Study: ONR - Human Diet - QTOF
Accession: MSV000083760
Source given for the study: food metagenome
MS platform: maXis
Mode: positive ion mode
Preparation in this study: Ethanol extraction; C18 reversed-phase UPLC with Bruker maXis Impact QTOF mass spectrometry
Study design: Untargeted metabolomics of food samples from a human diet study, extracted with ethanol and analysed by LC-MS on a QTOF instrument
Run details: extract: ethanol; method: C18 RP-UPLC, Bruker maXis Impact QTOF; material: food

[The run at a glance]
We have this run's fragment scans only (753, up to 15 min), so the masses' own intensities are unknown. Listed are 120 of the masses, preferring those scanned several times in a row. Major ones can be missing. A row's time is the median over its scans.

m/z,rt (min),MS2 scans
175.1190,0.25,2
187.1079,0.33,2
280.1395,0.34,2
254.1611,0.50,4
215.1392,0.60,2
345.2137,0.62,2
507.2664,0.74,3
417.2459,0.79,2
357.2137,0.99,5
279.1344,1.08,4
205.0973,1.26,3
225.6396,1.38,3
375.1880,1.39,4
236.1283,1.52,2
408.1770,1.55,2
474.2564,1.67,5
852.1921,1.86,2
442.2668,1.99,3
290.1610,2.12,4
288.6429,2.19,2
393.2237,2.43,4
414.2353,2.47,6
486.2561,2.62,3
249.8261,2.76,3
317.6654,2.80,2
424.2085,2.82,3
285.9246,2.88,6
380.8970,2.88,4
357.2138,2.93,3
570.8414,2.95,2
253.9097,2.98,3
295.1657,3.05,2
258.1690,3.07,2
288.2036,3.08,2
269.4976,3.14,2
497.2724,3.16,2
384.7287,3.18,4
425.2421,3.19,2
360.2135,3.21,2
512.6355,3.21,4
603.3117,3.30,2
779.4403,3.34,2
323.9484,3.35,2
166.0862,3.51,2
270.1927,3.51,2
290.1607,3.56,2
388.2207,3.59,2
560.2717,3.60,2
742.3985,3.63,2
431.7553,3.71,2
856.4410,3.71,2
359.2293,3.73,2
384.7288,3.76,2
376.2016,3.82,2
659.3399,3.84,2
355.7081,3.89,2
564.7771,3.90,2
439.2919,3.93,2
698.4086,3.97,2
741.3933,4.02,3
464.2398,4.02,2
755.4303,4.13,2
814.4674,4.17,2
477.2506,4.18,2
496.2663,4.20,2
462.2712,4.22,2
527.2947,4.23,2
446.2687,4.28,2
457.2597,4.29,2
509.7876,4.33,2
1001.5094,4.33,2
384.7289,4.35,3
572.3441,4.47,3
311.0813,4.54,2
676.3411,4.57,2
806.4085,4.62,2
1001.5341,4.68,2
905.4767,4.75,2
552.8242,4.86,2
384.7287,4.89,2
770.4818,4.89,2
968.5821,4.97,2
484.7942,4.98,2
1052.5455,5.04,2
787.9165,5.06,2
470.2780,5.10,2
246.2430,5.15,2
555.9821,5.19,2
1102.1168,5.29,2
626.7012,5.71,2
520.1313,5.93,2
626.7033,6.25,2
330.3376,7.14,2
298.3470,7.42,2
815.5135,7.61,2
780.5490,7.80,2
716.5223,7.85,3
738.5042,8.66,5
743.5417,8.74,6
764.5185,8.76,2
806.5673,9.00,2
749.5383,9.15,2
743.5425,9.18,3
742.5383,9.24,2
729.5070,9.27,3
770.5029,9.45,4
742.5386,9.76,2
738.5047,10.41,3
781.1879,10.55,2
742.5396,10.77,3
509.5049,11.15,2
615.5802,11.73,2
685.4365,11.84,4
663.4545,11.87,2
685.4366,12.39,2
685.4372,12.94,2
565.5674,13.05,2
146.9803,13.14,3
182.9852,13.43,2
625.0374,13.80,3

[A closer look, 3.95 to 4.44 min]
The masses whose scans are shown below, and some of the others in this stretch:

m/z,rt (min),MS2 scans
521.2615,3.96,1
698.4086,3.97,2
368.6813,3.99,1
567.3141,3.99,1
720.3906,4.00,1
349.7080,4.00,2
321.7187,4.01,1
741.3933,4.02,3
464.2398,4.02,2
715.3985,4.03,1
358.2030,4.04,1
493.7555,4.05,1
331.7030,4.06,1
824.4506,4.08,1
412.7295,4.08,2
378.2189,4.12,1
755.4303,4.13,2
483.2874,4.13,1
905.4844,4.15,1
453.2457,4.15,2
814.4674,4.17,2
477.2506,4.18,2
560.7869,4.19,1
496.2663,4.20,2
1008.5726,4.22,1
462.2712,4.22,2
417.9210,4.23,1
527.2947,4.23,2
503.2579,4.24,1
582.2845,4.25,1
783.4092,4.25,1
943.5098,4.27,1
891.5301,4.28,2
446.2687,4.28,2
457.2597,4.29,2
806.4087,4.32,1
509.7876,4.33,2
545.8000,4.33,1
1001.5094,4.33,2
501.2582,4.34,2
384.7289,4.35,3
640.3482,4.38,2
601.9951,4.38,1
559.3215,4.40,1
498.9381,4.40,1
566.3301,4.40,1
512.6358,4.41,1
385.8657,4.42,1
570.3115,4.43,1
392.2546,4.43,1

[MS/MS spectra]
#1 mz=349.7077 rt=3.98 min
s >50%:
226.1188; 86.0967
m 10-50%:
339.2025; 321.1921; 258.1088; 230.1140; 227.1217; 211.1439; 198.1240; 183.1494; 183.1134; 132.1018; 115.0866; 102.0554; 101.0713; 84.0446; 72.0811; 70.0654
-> Small ions: 132.1018 C6H14NO2+, 115.0866 C5H11N2O+, 102.0554 C4H8NO2+, 101.0713 C4H9N2O+, 86.0967 C5H12N+, 84.0446 C4H6NO+, 72.0811 C4H10N+, 70.0654 C4H8N+. No formula scored well. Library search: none.

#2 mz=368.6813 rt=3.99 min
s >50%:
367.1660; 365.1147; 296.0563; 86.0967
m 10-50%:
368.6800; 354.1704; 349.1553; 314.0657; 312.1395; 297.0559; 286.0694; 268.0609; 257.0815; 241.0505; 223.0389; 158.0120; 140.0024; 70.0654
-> Small ions: 86.0967 C5H12N+, 70.0654 C4H8N+. No formula scored well. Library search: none.

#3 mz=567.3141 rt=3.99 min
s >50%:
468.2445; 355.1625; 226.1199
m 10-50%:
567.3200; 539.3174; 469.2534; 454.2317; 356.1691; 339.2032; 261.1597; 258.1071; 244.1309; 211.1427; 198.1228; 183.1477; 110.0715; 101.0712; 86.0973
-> Losses from the precursor: CO to 539.3174. Small ions: 110.0715 C5H8N3+, 101.0712 C4H9N2O+. No formula scored well. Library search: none.

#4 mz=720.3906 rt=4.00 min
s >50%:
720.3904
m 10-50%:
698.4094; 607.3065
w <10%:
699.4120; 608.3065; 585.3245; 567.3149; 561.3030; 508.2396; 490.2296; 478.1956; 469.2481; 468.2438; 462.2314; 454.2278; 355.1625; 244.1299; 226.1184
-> C32H55N7NaO10+; most likely C32H55N7O10 as [M+Na]+. No structure assigned. Class: Carboxylic acids and derivatives. This ion alone may not settle the call.
Peaks:
- 226.1184 = C10H16N3O3+
- 454.2278 = C18H33N5NaO7+
- 468.2438 = C19H35N5NaO7+
- 478.1956 = C23H30N2O9+•
- 490.2296 = C23H32N5O7+
- 607.3065 = C26H44N6NaO9+
- 720.3904 = precursor

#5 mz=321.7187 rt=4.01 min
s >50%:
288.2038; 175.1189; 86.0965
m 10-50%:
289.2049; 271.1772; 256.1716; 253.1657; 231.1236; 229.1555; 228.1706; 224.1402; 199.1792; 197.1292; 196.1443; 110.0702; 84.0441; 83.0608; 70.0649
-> Small ions: 86.0965 C5H12N+, 84.0441 C4H6NO+, 83.0608 C4H7N2+, 70.0649 C4H8N+. No formula scored well. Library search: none.

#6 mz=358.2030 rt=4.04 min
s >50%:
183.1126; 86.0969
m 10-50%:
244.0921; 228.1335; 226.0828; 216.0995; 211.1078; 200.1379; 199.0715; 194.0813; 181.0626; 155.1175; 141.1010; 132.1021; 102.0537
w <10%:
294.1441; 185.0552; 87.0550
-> Small ions: 155.1175 C8H15N2O+, 132.1021 C6H14NO2+, 87.0550 C3H7N2O+, 86.0969 C5H12N+. No formula scored well. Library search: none.

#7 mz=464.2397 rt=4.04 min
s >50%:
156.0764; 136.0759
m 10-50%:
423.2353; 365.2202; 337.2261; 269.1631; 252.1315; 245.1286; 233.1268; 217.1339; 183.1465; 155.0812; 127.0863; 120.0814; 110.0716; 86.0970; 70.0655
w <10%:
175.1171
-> Small ions: 156.0764 C6H10N3O2+, 155.0812 C7H11N2O2+, 136.0759 C8H10NO+, 127.0863 C6H11N2O+, 110.0716 C5H8N3+, 86.0970 C5H12N+, 70.0655 C4H8N+. Formula candidates: C23H34N3O7+, score 0.23. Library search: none.

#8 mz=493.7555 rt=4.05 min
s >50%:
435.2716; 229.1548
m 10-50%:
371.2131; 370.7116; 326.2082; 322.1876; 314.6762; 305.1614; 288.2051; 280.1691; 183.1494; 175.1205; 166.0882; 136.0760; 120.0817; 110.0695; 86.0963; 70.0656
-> Small ions: 136.0760 C8H10NO+, 86.0963 C5H12N+, 70.0656 C4H8N+. No formula scored well. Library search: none.

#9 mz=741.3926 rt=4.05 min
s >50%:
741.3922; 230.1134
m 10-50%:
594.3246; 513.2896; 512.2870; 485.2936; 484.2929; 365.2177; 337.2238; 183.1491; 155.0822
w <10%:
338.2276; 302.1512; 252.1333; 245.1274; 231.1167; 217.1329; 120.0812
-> Tentatively CCC(C)C(NC(=O)C1CCCN1C(=O)CNC(=O)C1CCCN1C(=O)C(N)Cc1ccccc1)C(=O)N1CCCC1C(=O)NC(CC(N)=O)C(=O)O or a related isomer (C36H52N8O9, [M+H]+).
Peaks:
- 120.0812 = C8H10N+
- 155.0822 = C7H11N2O2+
- 183.1491 = C10H19N2O+
- 217.1329 = C13H17N2O+
- 230.1134 = C9H16N3O4+
- 245.1274 = C12H15N5O+•
- 252.1333 = C10H16N6O2+•
- 302.1512 = C18H22O4+•
- 337.2238 = C17H29N4O3+
- 484.2929 = C26H38N5O4+
- 594.3246 = C27H44N7O8+
- 741.3922 = precursor

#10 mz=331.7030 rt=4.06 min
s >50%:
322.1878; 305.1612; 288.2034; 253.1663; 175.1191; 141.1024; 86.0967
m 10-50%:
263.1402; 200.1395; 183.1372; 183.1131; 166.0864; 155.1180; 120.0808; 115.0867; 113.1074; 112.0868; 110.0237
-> Small ions: 120.0808 C8H10N+, 115.0867 C5H11N2O+, 113.1074 C6H13N2+, 112.0868 C5H10N3+, 110.0237 C5H4NO2+, 86.0967 C5H12N+. No formula scored well. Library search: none.

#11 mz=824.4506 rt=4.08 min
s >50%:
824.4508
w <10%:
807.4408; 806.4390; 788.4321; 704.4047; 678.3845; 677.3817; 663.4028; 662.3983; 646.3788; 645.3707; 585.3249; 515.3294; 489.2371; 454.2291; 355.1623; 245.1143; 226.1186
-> Losses from the precursor: H2O to 806.4390, C6H10O5 to 662.3983. No formula scored well. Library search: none.

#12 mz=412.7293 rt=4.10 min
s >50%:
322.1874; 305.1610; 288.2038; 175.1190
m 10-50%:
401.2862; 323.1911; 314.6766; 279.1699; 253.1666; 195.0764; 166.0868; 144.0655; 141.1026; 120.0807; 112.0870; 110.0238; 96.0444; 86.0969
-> Small ions: 166.0868 C9H12NO2+, 144.0655 C6H10NO3+, 141.1026 C7H13N2O+, 120.0807 C8H10N+, 112.0870 C5H10N3+, 110.0238 C5H4NO2+, 96.0444 C5H6NO+, 86.0969 C5H12N+. No formula scored well. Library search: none.

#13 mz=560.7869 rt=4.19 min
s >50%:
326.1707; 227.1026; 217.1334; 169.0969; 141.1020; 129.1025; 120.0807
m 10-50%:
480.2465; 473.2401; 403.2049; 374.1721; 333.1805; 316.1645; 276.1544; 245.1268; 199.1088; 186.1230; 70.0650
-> Small ions: 169.0969 C8H13N2O2+, 141.1020 C7H13N2O+, 129.1025 C6H13N2O+, 120.0807 C8H10N+, 70.0650 C4H8N+. No formula scored well. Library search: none.

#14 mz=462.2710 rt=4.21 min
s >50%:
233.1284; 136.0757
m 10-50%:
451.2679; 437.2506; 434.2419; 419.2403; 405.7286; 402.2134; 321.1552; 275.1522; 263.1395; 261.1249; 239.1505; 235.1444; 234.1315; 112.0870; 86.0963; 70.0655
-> Small ions: 136.0757 C8H10NO+, 112.0870 C5H10N3+, 86.0963 C5H12N+, 70.0655 C4H8N+. No formula scored well. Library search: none.

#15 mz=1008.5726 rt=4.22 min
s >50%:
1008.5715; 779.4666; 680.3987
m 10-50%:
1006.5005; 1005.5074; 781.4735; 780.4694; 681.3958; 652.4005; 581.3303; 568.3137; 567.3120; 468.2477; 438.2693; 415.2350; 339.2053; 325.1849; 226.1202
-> Tentatively CCC(C)C(NC(=O)C(CCC(=O)O)NC(=O)C(CC(C)C)NC(=O)C(CCC(N)=O)NC(=O)C1CCCN1C(=O)C(N)C(C)C)C(=O)NC(C(=O)N1CCCC1C(=O)NC(CC(N)=O)C(=O)O)C(C)C or a related isomer (C46H77N11O14, [M+H]+).
Peaks:
- 226.1202 = C12H18O4+•
- 339.2053 = C19H25N5O+•
- 438.2693 = C20H40NO9+
- 468.2477 = C22H30N9O3+
- 1008.5715 = precursor

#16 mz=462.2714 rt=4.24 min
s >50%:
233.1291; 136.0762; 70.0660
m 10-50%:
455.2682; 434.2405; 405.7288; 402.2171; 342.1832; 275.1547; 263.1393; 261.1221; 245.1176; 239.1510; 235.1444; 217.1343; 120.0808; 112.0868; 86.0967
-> Losses from the precursor: C2H4 to 434.2405. Small ions: 136.0762 C8H10NO+, 120.0808 C8H10N+, 112.0868 C5H10N3+, 86.0967 C5H12N+. No formula scored well. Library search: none.

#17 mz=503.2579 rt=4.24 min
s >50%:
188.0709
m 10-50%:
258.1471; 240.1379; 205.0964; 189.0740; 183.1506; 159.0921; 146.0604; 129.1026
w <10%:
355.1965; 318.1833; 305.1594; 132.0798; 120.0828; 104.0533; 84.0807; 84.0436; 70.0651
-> Small ions: 159.0921 C10H11N2+, 129.1026 C6H13N2O+, 84.0807 C5H10N+, 70.0651 C4H8N+. No formula scored well. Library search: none.

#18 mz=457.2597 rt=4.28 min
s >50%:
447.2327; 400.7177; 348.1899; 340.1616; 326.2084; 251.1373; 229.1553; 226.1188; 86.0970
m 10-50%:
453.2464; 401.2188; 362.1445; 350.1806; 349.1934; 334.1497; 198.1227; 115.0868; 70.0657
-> Small ions: 115.0868 C5H11N2O+, 86.0970 C5H12N+. No formula scored well. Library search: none.

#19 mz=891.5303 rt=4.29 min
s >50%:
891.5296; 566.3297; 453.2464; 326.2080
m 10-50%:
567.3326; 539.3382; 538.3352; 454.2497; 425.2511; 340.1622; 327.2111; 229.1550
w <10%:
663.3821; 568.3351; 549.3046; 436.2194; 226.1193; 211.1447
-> Tentatively CCC(C)C(NC(=O)C(CC(N)=O)NC(=O)C(CCC(N)=O)NC(=O)C1CCCN1C(=O)C(N)CC(C)C)C(=O)N1CCCC1C(=O)N1CCCC1C(=O)NC(CC(C)C)C(=O)O or a related isomer (C42H70N10O11, [M+H]+).
Peaks:
- 211.1447 = C11H19N2O2+
- 226.1193 = C10H16N3O3+
- 229.1550 = C11H21N2O3+
- 663.3821 = C31H51N8O8+
- 891.5296 = precursor
Chance of each structure for C42H70N10O11 [M+H]+:
- 13% CCC(C)C(NC(=O)C(CC(N)=O)NC(=O)C(CCC(N)=O)NC(=O)C1CCCN1C(=O)C(N)CC(C)C)C(=O)N1CCCC1C(=O)N1CCCC1C(=O)NC(CC(C)C)C(=O)O
- 87% something else

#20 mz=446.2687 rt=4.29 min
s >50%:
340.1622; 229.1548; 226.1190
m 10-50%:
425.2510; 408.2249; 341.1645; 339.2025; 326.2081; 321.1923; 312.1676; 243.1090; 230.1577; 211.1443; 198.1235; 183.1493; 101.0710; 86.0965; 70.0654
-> Small ions: 101.0710 C4H9N2O+, 86.0965 C5H12N+, 70.0654 C4H8N+. No formula scored well. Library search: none.

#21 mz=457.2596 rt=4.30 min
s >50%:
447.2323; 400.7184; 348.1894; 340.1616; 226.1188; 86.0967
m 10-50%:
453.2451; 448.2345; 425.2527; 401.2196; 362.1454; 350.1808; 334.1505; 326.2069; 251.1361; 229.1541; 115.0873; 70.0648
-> Small ions: 86.0967 C5H12N+, 70.0648 C4H8N+. No formula scored well. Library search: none.

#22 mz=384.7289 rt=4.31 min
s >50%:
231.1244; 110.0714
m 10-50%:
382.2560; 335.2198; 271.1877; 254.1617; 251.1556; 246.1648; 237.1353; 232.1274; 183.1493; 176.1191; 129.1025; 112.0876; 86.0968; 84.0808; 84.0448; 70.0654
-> Small ions: 129.1025 C6H13N2O+, 110.0714 C5H8N3+, 86.0968 C5H12N+, 84.0808 C5H10N+, 84.0448 C4H6NO+, 70.0654 C4H8N+. No formula scored well. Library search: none.

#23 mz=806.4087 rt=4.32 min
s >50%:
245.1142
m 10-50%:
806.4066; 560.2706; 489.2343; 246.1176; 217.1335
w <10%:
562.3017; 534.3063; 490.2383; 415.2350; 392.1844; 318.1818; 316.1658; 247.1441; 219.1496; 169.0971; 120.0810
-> Tentatively CC(NC(=O)C(NC(=O)C(N)Cc1ccccc1)C(C)C)C(=O)N1CCCC1C(=O)NC(Cc1ccccc1)C(=O)N1CCCC1C(=O)NC(CCC(=O)O)C(=O)O or a related isomer (C41H55N7O10, [M+H]+). Class: Carboxylic acids and derivatives.
Peaks:
- 120.0810 = C8H10N+
- 169.0971 = C8H13N2O2+
- 217.1335 = C13H17N2O+
- 219.1496 = C13H19N2O+
- 247.1441 = C14H19N2O2+
- 316.1658 = C17H22N3O3+
- 318.1818 = C17H24N3O3+
- 415.2350 = C22H31N4O4+
- 489.2343 = C24H33N4O7+
- 560.2706 = C27H38N5O8+
- 806.4066 = precursor

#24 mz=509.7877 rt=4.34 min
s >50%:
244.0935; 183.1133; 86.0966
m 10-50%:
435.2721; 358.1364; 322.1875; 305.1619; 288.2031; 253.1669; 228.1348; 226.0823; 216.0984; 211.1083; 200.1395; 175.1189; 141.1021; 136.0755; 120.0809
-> Small ions: 141.1021 C7H13N2O+, 136.0755 C8H10NO+, 120.0809 C8H10N+, 86.0966 C5H12N+. No formula scored well. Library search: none.

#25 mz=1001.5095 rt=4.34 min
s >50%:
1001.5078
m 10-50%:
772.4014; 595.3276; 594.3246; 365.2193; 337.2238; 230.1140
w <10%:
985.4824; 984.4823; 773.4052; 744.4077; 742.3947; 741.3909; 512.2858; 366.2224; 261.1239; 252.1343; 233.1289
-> Tentatively CCC(C)C(NC(=O)C1CCCN1C(=O)CNC(=O)C1CCCN1C(=O)C(Cc1ccccc1)NC(=O)C1CCCN1C(=O)C(N)Cc1ccc(O)cc1)C(=O)N1CCCC1C(=O)NC(CC(N)=O)C(=O)O or a related isomer (C50H68N10O12, [M+H]+). Class: Carboxylic acids and derivatives.
Peaks:
- 233.1289 = C13H17N2O2+
- 252.1343 = C12H18N3O3+
- 261.1239 = C14H17N2O3+
- 337.2238 = C17H29N4O3+
- 984.4823 = C50H66N9O12+
- 1001.5078 = precursor
Chance of each structure for C50H68N10O12 [M+H]+:
- 38% CCC(C)C(NC(=O)C1CCCN1C(=O)CNC(=O)C1CCCN1C(=O)C(Cc1ccccc1)NC(=O)C1CCCN1C(=O)C(N)Cc1ccc(O)cc1)C(=O)N1CCCC1C(=O)NC(CC(N)=O)C(=O)O
- 62% something else

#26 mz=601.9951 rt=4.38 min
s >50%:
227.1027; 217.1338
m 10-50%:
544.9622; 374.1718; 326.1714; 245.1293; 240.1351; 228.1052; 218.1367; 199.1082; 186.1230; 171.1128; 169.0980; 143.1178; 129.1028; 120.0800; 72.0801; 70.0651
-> Small ions: 171.1128 C8H15N2O2+, 143.1178 C7H15N2O+, 70.0651 C4H8N+. No formula scored well. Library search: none.

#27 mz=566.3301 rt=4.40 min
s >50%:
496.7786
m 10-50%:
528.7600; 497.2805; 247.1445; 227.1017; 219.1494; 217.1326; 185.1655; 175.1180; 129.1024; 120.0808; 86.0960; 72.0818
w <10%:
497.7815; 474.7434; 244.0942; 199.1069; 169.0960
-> Small ions: 129.1024 C6H13N2O+, 120.0808 C8H10N+, 86.0960 C5H12N+. No formula scored well. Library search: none.

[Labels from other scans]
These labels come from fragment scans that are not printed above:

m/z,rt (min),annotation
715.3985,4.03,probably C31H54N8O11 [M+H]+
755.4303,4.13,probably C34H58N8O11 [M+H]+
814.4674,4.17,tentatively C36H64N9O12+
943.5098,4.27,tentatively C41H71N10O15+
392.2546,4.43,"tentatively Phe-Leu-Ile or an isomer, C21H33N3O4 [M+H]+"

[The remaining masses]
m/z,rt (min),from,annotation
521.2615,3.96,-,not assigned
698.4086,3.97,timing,probably [M+H]+ of the molecule that gives 720.3906 (C32H55N7O10)
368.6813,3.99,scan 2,not assigned
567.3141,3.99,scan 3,not assigned
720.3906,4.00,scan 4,probably C32H55N7O10 [M+Na]+
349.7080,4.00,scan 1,not assigned
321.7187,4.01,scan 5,not assigned
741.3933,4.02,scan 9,"tentatively CCC(C)C(NC(=O)C1CCCN1C(=O)CNC(=O)C1CCCN1C(=O)C(N)Cc1ccccc1)C(=O)N1CCCC1C(=O)NC(CC(N)=O)C(=O)O or an isomer, C36H52N8O9 [M+H]+"
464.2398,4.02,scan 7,not assigned
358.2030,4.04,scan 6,not assigned
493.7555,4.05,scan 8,not assigned
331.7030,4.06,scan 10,not assigned
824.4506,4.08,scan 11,not assigned
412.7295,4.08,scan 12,not assigned
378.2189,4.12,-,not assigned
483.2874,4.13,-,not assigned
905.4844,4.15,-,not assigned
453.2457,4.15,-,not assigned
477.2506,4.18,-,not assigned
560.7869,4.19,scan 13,not assigned
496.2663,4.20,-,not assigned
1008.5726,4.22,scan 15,"tentatively CCC(C)C(NC(=O)C(CCC(=O)O)NC(=O)C(CC(C)C)NC(=O)C(CCC(N)=O)NC(=O)C1CCCN1C(=O)C(N)C(C)C)C(=O)NC(C(=O)N1CCCC1C(=O)NC(CC(N)=O)C(=O)O)C(C)C or an isomer, C46H77N11O14 [M+H]+"
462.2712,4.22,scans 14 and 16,not assigned
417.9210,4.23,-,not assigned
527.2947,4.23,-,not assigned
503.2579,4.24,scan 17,not assigned
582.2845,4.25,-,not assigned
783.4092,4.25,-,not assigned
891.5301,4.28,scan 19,"tentatively CCC(C)C(NC(=O)C(CC(N)=O)NC(=O)C(CCC(N)=O)NC(=O)C1CCCN1C(=O)C(N)CC(C)C)C(=O)N1CCCC1C(=O)N1CCCC1C(=O)NC(CC(C)C)C(=O)O or an isomer, C42H70N10O11 [M+H]+"
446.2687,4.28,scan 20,not assigned
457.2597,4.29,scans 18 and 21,not assigned
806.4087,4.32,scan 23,"tentatively CC(NC(=O)C(NC(=O)C(N)Cc1ccccc1)C(C)C)C(=O)N1CCCC1C(=O)NC(Cc1ccccc1)C(=O)N1CCCC1C(=O)NC(CCC(=O)O)C(=O)O or an isomer, C41H55N7O10 [M+H]+"
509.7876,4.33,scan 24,not assigned
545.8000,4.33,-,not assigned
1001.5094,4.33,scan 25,"tentatively CCC(C)C(NC(=O)C1CCCN1C(=O)CNC(=O)C1CCCN1C(=O)C(Cc1ccccc1)NC(=O)C1CCCN1C(=O)C(N)Cc1ccc(O)cc1)C(=O)N1CCCC1C(=O)NC(CC(N)=O)C(=O)O or an isomer, C50H68N10O12 [M+H]+"
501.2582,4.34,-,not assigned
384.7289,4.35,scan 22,not assigned
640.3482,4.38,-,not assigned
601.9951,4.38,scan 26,not assigned
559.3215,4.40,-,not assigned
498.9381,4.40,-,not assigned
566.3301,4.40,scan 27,not assigned
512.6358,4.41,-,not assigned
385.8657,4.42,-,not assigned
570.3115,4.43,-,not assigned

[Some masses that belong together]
- At 4.00 min, 2 masses probably come from one molecule, C32H55N7O10: 720.3906 [M+Na]+ and 698.4086 [M+H]+.